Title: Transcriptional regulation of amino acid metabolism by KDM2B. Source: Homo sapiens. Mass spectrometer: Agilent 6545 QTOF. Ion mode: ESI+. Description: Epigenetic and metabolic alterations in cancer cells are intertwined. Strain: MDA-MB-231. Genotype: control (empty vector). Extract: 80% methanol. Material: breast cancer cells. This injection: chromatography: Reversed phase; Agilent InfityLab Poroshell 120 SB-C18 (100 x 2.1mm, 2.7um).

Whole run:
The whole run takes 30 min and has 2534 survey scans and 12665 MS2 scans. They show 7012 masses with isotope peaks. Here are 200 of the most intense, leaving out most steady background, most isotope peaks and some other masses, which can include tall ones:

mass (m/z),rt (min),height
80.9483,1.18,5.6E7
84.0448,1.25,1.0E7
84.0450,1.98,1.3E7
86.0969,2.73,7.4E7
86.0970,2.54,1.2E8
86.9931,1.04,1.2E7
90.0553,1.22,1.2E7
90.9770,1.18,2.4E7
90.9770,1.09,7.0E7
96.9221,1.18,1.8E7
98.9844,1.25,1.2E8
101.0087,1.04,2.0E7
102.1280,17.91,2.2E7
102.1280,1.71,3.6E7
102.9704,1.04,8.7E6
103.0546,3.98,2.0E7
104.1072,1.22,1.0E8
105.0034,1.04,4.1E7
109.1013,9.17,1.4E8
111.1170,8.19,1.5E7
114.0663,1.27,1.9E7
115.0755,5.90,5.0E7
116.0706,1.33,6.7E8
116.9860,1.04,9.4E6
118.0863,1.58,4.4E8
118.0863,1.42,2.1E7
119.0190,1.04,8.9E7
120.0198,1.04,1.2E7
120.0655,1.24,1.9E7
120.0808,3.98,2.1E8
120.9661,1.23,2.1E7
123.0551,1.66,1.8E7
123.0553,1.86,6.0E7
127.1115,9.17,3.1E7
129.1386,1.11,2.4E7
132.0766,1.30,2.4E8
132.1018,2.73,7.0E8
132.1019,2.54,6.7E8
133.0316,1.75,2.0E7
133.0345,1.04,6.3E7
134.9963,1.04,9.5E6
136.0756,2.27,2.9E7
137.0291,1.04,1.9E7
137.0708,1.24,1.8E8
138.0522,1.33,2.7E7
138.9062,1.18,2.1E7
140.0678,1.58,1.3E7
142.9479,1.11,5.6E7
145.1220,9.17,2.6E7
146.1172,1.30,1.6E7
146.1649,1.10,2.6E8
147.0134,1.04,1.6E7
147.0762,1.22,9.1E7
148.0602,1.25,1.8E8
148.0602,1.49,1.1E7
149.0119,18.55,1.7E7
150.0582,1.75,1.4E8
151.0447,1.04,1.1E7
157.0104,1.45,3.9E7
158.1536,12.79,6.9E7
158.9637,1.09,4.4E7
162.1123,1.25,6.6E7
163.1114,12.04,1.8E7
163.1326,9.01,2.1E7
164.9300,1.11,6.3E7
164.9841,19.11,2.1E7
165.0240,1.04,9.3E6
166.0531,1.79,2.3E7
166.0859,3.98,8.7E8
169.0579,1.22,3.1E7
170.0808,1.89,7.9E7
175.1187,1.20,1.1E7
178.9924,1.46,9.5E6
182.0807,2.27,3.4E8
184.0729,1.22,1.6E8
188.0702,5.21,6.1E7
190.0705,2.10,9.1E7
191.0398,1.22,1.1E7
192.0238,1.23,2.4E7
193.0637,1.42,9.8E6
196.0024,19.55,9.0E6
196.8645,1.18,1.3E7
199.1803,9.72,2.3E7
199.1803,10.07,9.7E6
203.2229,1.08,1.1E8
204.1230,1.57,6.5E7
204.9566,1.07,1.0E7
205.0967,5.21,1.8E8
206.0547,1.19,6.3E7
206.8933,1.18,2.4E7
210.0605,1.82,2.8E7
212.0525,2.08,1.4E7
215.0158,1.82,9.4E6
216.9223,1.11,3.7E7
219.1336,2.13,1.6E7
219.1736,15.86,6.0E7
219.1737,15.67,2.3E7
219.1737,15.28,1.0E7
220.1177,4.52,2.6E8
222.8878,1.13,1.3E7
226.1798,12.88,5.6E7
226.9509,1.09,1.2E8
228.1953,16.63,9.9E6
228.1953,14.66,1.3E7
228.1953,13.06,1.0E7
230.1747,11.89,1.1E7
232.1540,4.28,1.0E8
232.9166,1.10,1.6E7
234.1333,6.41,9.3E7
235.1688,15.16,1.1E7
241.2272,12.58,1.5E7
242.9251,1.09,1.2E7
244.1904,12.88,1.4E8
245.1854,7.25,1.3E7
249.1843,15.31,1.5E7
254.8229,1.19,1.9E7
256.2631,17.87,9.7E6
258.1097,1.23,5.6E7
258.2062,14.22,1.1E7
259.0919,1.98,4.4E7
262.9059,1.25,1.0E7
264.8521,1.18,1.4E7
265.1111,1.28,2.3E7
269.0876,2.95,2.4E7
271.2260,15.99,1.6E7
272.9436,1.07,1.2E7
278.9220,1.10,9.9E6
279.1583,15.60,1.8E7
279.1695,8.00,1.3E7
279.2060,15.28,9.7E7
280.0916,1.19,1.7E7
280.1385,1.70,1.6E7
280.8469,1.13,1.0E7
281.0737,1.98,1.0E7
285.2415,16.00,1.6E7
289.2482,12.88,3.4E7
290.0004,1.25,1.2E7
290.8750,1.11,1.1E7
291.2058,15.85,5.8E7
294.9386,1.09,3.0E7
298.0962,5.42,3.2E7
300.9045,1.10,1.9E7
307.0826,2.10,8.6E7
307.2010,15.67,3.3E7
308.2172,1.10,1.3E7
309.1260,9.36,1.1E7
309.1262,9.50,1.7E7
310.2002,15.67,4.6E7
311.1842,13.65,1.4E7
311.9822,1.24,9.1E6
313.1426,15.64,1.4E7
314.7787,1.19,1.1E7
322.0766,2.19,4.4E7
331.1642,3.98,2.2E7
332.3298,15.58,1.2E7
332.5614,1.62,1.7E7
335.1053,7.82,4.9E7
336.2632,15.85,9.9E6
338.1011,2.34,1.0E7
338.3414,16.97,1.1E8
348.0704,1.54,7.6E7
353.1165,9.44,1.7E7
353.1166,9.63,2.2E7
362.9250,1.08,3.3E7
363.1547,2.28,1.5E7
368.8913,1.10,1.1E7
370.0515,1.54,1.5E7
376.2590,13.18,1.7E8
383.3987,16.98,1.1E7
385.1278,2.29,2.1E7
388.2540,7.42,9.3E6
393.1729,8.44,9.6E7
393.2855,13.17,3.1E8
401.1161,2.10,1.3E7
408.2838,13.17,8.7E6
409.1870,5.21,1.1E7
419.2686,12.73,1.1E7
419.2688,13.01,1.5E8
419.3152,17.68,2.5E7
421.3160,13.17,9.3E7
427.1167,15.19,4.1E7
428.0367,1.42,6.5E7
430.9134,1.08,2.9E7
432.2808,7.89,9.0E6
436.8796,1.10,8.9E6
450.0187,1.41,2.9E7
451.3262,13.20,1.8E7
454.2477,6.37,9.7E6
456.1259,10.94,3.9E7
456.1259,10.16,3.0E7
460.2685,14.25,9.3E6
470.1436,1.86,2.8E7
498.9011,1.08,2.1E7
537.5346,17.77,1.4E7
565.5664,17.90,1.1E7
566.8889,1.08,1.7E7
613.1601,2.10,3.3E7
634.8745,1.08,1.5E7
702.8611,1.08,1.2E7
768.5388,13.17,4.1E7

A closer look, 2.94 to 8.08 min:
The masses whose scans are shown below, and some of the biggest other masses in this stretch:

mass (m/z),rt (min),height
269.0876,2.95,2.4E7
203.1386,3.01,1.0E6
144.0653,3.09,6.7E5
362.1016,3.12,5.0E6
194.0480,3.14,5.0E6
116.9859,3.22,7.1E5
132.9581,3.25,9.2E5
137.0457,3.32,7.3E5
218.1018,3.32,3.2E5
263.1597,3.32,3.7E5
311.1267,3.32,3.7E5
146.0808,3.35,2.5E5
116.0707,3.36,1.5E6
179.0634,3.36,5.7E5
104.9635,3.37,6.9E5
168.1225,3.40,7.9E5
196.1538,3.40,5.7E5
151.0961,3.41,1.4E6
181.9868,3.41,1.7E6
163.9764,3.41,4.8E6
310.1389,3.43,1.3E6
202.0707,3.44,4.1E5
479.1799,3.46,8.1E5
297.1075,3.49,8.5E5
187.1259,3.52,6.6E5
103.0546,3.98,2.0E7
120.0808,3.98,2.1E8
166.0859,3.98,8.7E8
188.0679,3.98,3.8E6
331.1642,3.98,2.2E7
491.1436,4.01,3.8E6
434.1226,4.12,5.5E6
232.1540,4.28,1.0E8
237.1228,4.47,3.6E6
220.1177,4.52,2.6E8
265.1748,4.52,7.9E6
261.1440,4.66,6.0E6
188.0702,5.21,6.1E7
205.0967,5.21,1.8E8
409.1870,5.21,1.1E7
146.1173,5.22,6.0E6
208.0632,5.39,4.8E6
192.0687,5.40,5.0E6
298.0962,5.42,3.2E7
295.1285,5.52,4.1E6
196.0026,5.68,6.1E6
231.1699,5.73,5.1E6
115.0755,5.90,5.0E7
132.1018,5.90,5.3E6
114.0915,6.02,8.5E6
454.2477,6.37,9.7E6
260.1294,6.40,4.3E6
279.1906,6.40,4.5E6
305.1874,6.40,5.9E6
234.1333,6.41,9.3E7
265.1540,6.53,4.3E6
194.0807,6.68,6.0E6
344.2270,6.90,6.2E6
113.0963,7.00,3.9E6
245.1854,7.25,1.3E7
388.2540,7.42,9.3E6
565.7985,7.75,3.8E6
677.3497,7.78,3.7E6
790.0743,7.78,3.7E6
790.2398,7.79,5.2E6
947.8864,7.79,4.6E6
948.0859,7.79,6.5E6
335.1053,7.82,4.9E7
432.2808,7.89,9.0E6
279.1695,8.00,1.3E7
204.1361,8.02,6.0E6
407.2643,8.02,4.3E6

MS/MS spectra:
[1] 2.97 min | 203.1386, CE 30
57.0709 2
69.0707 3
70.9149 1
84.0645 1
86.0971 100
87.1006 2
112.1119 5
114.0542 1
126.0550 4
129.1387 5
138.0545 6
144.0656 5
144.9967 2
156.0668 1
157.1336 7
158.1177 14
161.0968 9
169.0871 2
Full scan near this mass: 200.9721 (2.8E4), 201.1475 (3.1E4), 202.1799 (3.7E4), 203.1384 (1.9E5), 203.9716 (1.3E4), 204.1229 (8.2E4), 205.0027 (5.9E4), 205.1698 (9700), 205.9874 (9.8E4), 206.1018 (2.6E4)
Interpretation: Likely formula C9H18N2O3 ([M+H]+, ion C9H19N2O3+).
Chance of each structure for C9H18N2O3 [M+H]+: Leu-ala, CC(C)CC(N)C(=O)NC(C)C(=O)O (21%) | H-ile-ala-oh, CCC(C)C(N)C(=O)NC(C)C(=O)O (6%) | something else (73%)
Peak assignments: 86.0971 C5H12N+ | 112.1119 C7H14N+ loss of C2H5NO3 | 129.1387 C7H17N2+ loss of C2H2O3 | 144.0656 C6H10NO3+ loss of C3H9N | 157.1336 C8H17N2O+ loss of CH2O2 | 158.1177 C8H16NO2+ loss of CH3NO

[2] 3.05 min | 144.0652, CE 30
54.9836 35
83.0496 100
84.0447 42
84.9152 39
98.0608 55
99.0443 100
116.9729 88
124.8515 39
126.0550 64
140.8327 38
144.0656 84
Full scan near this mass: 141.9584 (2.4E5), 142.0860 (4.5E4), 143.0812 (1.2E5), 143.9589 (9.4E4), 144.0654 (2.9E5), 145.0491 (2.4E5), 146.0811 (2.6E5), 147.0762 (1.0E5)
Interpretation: The ion is C6H10NO3+.
Chance of each structure for C6H9NO3 [M+H]+: 3-carbamoylpent-3-enoic acid, CC=C(CC(=O)O)C(N)=O (13%) | 5-amino-3-methyl-5-oxopent-2-enoic acid, CC(=CC(=O)O)CC(N)=O (8%) | 2-oxopiperidine-4-carboxylic acid, O=C1CC(C(=O)O)CCN1 (5%) | something else (74%)
Peak assignments: 83.0496 C5H7O+ loss of CH3NO2 | 84.0447 C4H6NO+ loss of C2H4O2 | 98.0608 C5H8NO+ loss of CH2O2 | 99.0443 C5H7O2+ loss of CH3NO | 126.0550 C6H8NO2+ loss of H2O | 144.0656 C6H10NO3+ precursor

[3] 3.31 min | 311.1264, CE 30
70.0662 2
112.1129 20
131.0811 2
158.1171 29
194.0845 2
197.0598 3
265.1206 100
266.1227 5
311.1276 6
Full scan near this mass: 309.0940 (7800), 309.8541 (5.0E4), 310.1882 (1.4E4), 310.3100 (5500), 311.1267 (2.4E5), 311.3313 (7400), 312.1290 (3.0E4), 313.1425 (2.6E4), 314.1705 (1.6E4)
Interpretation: Likely formula C11H22N2O6S ([M+H]+, ion C11H23N2O6S+).

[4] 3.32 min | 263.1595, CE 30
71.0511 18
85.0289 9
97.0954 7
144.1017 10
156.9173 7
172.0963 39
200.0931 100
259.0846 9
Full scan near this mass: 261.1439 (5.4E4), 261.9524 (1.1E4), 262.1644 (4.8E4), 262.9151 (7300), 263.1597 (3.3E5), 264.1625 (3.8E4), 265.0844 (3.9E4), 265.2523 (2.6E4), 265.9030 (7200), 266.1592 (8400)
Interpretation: Best ion formula, uncertain: C11H23N2O5+. A better scan would help confirm this.
Peak assignments: 85.0289 C4H5O2+ | 144.1017 C7H14NO2+ | 200.0931 C9H14NO4+

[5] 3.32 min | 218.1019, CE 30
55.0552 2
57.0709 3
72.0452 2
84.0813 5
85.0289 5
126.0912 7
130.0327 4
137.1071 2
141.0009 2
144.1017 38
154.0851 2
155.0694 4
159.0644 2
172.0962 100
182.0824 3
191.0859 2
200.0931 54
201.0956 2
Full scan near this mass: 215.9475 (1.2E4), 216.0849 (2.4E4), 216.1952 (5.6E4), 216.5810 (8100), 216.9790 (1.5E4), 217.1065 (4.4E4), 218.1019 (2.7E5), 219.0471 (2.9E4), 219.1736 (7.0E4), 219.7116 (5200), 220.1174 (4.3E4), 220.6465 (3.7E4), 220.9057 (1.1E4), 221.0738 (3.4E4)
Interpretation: Likely formula C9H15NO5 ([M+H]+, ion C9H16NO5+).

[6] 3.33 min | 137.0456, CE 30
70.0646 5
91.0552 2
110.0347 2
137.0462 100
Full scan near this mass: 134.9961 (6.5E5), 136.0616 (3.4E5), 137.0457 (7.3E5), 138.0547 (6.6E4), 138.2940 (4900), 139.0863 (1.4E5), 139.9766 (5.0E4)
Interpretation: Best ion formula, uncertain: C5H5N4O+.

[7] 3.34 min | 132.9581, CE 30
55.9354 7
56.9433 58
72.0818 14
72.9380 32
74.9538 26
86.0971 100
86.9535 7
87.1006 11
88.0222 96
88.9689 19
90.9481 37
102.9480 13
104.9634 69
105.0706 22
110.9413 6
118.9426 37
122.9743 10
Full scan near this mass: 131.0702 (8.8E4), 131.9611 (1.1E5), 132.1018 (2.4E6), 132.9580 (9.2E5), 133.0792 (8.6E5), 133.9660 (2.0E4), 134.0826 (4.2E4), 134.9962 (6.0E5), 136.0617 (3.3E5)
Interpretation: Reads as inorganic or metal-containing ion.

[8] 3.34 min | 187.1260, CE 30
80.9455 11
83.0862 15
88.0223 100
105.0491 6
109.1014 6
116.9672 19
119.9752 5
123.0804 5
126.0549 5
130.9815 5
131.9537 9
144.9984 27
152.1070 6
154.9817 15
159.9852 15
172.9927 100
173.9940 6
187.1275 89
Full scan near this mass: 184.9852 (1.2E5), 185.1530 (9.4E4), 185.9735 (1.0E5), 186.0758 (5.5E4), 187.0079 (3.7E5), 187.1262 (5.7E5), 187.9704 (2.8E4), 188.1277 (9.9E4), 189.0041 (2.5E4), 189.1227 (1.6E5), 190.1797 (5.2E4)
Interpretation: Likely formula C9H18N2S ([M+H]+, ion C9H19N2S+).

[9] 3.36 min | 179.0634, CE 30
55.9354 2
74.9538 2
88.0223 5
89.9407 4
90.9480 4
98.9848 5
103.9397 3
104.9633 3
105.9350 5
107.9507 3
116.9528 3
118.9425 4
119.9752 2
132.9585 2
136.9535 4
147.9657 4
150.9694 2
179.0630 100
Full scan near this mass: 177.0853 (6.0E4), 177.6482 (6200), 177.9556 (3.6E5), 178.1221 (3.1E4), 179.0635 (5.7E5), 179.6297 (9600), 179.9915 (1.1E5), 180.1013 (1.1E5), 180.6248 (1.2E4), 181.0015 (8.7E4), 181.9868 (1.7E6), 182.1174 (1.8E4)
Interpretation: Reads as inorganic or metal-containing ion.

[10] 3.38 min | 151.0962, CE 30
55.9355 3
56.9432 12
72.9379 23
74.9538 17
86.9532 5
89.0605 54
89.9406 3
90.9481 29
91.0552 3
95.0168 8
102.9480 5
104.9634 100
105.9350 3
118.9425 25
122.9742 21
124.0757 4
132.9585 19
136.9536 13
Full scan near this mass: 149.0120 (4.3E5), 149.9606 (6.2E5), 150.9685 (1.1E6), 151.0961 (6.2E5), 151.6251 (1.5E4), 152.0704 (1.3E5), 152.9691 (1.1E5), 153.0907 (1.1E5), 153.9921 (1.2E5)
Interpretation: Reads as inorganic or metal-containing ion. The spectrum may be mixed.

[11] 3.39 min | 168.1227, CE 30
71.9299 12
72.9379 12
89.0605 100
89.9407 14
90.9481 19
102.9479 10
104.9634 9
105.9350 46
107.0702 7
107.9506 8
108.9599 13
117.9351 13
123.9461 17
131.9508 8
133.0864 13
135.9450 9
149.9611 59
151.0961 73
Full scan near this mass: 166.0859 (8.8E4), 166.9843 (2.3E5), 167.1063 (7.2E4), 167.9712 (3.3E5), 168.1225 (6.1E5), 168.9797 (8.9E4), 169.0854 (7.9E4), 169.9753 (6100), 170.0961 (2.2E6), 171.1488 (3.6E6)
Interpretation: Tentatively Triethylene glycol, OCCOCCOCCO (C6H14O4, [M+NH4]+). Some main peaks are unassigned, so the spectrum may be mixed.

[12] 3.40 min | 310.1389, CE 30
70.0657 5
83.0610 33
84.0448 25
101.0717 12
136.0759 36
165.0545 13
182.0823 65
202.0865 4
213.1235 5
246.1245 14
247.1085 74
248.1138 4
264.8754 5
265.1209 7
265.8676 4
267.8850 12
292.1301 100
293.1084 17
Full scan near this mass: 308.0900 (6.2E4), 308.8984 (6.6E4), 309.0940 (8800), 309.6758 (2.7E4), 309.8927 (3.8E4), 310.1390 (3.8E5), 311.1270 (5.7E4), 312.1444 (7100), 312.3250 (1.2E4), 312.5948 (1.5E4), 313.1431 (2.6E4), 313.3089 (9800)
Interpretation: Likely Gln-Tyr, NC(=O)CCC(N)C(=O)NC(Cc1ccc(O)cc1)C(=O)O or a close isomer (C14H19N3O5, [M+H]+).
Peak assignments: 70.0657 C4H8N+ | 83.0610 C4H7N2+ | 84.0448 C4H6NO+ | 101.0717 C4H9N2O+ | 136.0759 C8H10NO+ | 165.0545 C9H9O3+ | 182.0823 C9H12NO3+ | 202.0865 C12H12NO2+ | 213.1235 C10H17N2O3+ loss of C4H3NO2 | 246.1245 C13H16N3O2+ loss of CH2O2 + H2O | 247.1085 C13H15N2O3+ loss of CH5NO2 | 292.1301 C14H18N3O4+ loss of H2O

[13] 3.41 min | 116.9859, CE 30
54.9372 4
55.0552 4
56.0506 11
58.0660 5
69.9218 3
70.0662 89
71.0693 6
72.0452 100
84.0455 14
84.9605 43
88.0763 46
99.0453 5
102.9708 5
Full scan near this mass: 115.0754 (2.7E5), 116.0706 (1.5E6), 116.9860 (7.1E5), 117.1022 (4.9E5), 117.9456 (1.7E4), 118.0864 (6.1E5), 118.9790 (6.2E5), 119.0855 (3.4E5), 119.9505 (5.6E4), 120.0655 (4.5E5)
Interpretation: Losses from the precursor: CH4O to 84.9605. Formula: undetermined. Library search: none.

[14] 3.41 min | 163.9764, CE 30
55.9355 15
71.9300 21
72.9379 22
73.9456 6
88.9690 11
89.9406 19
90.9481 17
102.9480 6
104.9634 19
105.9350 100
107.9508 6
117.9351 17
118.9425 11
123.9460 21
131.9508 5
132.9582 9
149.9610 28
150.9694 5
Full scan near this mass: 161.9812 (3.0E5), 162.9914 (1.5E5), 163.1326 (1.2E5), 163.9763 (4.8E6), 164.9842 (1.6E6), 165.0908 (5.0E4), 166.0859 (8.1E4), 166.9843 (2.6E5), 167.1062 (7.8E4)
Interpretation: Reads as inorganic or metal-containing ion.

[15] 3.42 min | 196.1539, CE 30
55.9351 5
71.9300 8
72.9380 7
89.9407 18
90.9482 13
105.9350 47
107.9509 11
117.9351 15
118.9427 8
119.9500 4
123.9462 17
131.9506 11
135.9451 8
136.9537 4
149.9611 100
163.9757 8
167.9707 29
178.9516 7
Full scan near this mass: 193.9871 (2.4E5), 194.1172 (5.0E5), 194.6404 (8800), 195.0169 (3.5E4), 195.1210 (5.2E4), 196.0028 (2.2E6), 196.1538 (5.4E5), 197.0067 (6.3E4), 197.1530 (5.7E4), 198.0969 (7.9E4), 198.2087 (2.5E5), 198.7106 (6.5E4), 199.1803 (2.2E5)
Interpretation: Reads as inorganic or metal-containing ion. The spectrum may be mixed.

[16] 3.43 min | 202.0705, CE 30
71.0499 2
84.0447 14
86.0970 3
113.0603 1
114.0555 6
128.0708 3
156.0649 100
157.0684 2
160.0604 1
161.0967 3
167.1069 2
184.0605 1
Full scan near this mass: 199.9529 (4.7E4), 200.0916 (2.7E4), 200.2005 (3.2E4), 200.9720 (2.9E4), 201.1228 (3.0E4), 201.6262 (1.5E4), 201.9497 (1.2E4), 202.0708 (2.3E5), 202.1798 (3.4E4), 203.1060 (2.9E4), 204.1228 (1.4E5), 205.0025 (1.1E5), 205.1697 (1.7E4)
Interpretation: Best ion formula, uncertain: C8H12NO5+. The call may need more than this one scan.

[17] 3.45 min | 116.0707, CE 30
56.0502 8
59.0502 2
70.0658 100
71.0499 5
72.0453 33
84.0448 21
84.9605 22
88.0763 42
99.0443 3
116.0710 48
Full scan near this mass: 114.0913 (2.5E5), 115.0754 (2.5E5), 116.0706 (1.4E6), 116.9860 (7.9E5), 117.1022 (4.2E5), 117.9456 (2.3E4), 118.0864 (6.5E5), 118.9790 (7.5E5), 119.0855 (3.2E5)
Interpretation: Likely formula C5H9NO2 ([M+H]+, ion C5H10NO2+).
Peak assignments: 56.0502 C3H6N+ loss of C2H4O2 | 70.0658 C4H8N+ loss of CH2O2 | 71.0499 C4H7O+ loss of CH3NO | 72.0453 C3H6NO+ loss of C2H4O | 84.0448 C4H6NO+ loss of CH4O | 88.0763 C4H10NO+ loss of CO | 116.0710 C5H10NO2+ precursor

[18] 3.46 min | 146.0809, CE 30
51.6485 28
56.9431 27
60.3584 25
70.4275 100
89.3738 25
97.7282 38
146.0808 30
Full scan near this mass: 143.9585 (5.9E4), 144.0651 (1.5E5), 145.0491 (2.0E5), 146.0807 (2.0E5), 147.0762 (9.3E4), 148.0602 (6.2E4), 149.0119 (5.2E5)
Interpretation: The ion is C6H12NO3+. A better scan would help confirm this. Some main peaks are unassigned, so the spectrum may be mixed.

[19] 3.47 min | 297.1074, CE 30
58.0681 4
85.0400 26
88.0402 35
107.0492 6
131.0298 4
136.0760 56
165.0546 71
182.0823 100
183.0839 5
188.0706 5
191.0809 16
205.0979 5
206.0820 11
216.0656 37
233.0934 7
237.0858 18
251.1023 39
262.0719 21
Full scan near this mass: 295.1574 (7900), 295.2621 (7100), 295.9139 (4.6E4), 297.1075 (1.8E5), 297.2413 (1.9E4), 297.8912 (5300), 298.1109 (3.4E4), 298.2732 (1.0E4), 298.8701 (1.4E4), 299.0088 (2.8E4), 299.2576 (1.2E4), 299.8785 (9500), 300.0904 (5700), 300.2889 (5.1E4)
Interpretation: Likely Aspartyltyrosine, NC(CC(=O)O)C(=O)NC(Cc1ccc(O)cc1)C(=O)O or a close isomer (C13H16N2O6, [M+H]+).
Peak assignments: 85.0400 C3H5N2O+ | 88.0402 C3H6NO2+ | 107.0492 C7H7O+ | 136.0760 C8H10NO+ | 165.0546 C9H9O3+ | 182.0823 C9H12NO3+ | 188.0706 C11H10NO2+ | 205.0979 C11H13N2O2+ loss of C2H4O4 | 206.0820 C11H12NO3+ loss of C2H5NO3 | 216.0656 C12H10NO3+ | 233.0934 C12H13N2O3+ loss of CH2O2 + H2O | 262.0719 C13H12NO5+ loss of H2O + NH3

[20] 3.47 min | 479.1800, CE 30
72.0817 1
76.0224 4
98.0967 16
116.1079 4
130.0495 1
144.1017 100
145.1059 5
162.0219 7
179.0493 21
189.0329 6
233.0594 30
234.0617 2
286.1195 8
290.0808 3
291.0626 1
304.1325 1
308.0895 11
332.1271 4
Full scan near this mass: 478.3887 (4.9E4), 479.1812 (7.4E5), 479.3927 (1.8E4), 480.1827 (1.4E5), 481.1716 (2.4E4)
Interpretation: Likely formula C18H30N4O9S ([M+H]+, ion C18H31N4O9S+).
Peak assignments: 76.0224 C2H6NS+ | 98.0967 C6H12N+ | 144.1017 C7H14NO2+ | 233.0594 C8H13N2O4S+ | 286.1195 C15H16N3O3+ | 308.0895 C15H16O7+•

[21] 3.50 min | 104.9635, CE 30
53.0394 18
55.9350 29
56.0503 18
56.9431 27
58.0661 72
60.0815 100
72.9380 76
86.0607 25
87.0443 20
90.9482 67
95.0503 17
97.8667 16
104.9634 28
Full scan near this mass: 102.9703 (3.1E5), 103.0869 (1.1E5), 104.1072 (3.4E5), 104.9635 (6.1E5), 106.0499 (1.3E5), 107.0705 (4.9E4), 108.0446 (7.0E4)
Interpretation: Likely iron adduct ion: FeCH5O2+.

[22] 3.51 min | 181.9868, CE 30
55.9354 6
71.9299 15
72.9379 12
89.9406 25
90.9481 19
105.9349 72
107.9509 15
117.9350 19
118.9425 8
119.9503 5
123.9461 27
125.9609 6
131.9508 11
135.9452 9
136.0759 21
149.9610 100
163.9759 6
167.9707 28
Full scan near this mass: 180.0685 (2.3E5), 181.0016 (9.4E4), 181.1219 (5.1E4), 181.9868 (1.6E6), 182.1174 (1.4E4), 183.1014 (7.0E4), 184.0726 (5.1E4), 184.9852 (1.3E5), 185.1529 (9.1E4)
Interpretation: Reads as inorganic or metal-containing ion.

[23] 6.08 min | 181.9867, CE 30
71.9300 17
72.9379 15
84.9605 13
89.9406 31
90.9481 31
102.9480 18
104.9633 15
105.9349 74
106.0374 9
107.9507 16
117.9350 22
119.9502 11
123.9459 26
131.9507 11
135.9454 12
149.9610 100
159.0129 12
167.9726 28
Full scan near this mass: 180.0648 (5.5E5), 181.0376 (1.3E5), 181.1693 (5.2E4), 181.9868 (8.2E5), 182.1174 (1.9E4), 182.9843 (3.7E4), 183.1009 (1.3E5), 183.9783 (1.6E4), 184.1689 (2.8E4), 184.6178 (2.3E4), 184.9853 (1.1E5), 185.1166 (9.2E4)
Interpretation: Reads as inorganic or metal-containing ion.

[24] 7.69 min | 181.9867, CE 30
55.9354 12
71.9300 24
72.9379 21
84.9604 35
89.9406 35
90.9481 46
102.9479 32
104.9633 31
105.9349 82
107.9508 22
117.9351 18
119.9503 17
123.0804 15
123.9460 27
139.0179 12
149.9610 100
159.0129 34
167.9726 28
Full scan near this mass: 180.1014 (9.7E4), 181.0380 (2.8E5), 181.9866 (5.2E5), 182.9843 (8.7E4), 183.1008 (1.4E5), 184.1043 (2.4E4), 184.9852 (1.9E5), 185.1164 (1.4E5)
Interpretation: Reads as inorganic or metal-containing ion.

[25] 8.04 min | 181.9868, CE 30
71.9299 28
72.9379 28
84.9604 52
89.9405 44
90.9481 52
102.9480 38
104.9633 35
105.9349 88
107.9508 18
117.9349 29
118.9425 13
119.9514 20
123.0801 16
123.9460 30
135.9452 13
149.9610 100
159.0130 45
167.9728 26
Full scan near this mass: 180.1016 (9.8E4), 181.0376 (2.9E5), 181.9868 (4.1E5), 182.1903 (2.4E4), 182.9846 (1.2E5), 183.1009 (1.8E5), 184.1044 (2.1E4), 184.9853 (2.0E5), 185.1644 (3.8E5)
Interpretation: Reads as inorganic or metal-containing ion.

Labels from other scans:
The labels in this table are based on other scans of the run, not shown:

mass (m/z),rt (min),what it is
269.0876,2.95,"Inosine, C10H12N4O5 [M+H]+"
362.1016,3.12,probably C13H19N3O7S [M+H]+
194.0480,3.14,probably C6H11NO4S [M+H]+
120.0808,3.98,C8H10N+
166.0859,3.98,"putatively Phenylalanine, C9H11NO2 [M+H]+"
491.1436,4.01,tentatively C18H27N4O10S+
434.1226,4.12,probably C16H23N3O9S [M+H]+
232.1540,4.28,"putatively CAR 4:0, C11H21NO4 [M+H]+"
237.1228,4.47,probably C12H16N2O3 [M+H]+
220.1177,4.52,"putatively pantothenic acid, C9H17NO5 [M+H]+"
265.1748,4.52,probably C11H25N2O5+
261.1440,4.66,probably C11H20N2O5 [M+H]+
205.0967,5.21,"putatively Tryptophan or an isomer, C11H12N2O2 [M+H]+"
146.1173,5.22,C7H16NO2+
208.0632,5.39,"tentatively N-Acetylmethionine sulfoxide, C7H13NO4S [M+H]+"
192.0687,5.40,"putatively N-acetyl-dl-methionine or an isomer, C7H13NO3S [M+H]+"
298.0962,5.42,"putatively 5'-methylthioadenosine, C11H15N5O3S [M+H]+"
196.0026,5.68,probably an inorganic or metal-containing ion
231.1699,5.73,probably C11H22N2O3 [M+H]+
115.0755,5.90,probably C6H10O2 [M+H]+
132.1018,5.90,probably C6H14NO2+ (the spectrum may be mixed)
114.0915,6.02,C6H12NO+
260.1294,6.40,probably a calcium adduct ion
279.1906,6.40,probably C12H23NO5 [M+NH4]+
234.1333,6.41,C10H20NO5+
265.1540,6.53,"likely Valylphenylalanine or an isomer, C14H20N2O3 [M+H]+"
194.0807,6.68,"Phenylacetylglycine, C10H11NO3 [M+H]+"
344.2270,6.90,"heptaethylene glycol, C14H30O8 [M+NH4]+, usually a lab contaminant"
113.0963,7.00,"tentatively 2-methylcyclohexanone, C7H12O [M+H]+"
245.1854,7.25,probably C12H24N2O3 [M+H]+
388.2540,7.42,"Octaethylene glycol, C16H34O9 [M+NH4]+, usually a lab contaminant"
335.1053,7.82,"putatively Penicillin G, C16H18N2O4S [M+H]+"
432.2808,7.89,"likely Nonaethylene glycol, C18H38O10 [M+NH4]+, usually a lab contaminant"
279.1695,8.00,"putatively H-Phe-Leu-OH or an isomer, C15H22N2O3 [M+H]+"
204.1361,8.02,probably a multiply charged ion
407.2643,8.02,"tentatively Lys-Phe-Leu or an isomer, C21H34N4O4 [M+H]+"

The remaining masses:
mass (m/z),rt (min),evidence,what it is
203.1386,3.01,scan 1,probably C9H18N2O3 [M+H]+
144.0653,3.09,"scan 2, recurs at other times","C6H10NO3+ (perhaps background, or a peak's tail)"
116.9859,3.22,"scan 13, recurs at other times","not assigned (perhaps background, or a peak's tail)"
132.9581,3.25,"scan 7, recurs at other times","probably an inorganic or metal-containing ion (perhaps background, or a peak's tail)"
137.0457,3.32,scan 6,tentatively C5H5N4O+
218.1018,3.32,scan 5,probably C9H15NO5 [M+H]+
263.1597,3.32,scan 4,tentatively C11H23N2O5+
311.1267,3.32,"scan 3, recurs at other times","probably C11H22N2O6S [M+H]+ (perhaps background, or a peak's tail)"
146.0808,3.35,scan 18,probably C6H12NO3+ (the spectrum may be mixed)
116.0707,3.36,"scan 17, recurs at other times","probably C5H9NO2 [M+H]+ (perhaps background, or a peak's tail)"
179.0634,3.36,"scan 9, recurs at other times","probably an inorganic or metal-containing ion (perhaps background, or a peak's tail)"
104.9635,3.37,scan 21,probably an iron adduct ion
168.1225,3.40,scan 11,"tentatively Triethylene glycol, C6H14O4 [M+NH4]+ (the spectrum may be mixed), usually a lab contaminant"
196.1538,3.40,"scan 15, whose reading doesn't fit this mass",not assigned
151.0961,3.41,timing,"probably [M+H]+ of the molecule that gives 168.1225 (tentatively Triethylene glycol), usually a lab contaminant"
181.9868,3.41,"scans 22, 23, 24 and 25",probably an inorganic or metal-containing ion
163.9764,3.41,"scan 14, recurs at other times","probably an inorganic or metal-containing ion (perhaps background, or a peak's tail)"
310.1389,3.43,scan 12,"likely Gln-Tyr or an isomer, C14H19N3O5 [M+H]+"
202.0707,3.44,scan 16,tentatively C8H12NO5+
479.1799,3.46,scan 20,probably C18H30N4O9S [M+H]+
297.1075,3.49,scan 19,"likely Aspartyltyrosine or an isomer, C13H16N2O6 [M+H]+"
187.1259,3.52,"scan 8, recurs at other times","probably C9H18N2S [M+H]+ (perhaps background, or a peak's tail)"
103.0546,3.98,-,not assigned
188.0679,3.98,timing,probably [M+Na]+ of the molecule that gives 166.0859 (putatively Phenylalanine)
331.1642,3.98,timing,probably [2M+H]+ of the molecule that gives 166.0859 (putatively Phenylalanine)
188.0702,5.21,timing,probably [M+H-NH3]+ of the molecule that gives 205.0967 (putatively Tryptophan or an isomer)
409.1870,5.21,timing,probably [2M+H]+ of the molecule that gives 205.0967 (putatively Tryptophan or an isomer)
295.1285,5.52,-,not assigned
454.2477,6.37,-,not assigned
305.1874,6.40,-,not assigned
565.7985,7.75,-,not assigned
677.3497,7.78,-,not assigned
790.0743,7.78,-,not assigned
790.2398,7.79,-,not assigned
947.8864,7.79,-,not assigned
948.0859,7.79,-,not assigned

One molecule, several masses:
- At 3.40 min, 2 masses probably come from one molecule, tentatively Triethylene glycol (C6H14O4), usually a lab contaminant: 168.1225 [M+NH4]+ and 151.0961 [M+H]+.
- At 3.98 min, 3 masses probably come from one molecule, putatively Phenylalanine (C9H11NO2): 166.0859 [M+H]+, 188.0679 [M+Na]+ and 331.1642 [2M+H]+.
- At 5.21 min, 3 masses probably come from one molecule, putatively Tryptophan or an isomer (C11H12N2O2): 205.0967 [M+H]+, 409.1870 [2M+H]+ and 188.0702 [M+H-NH3]+.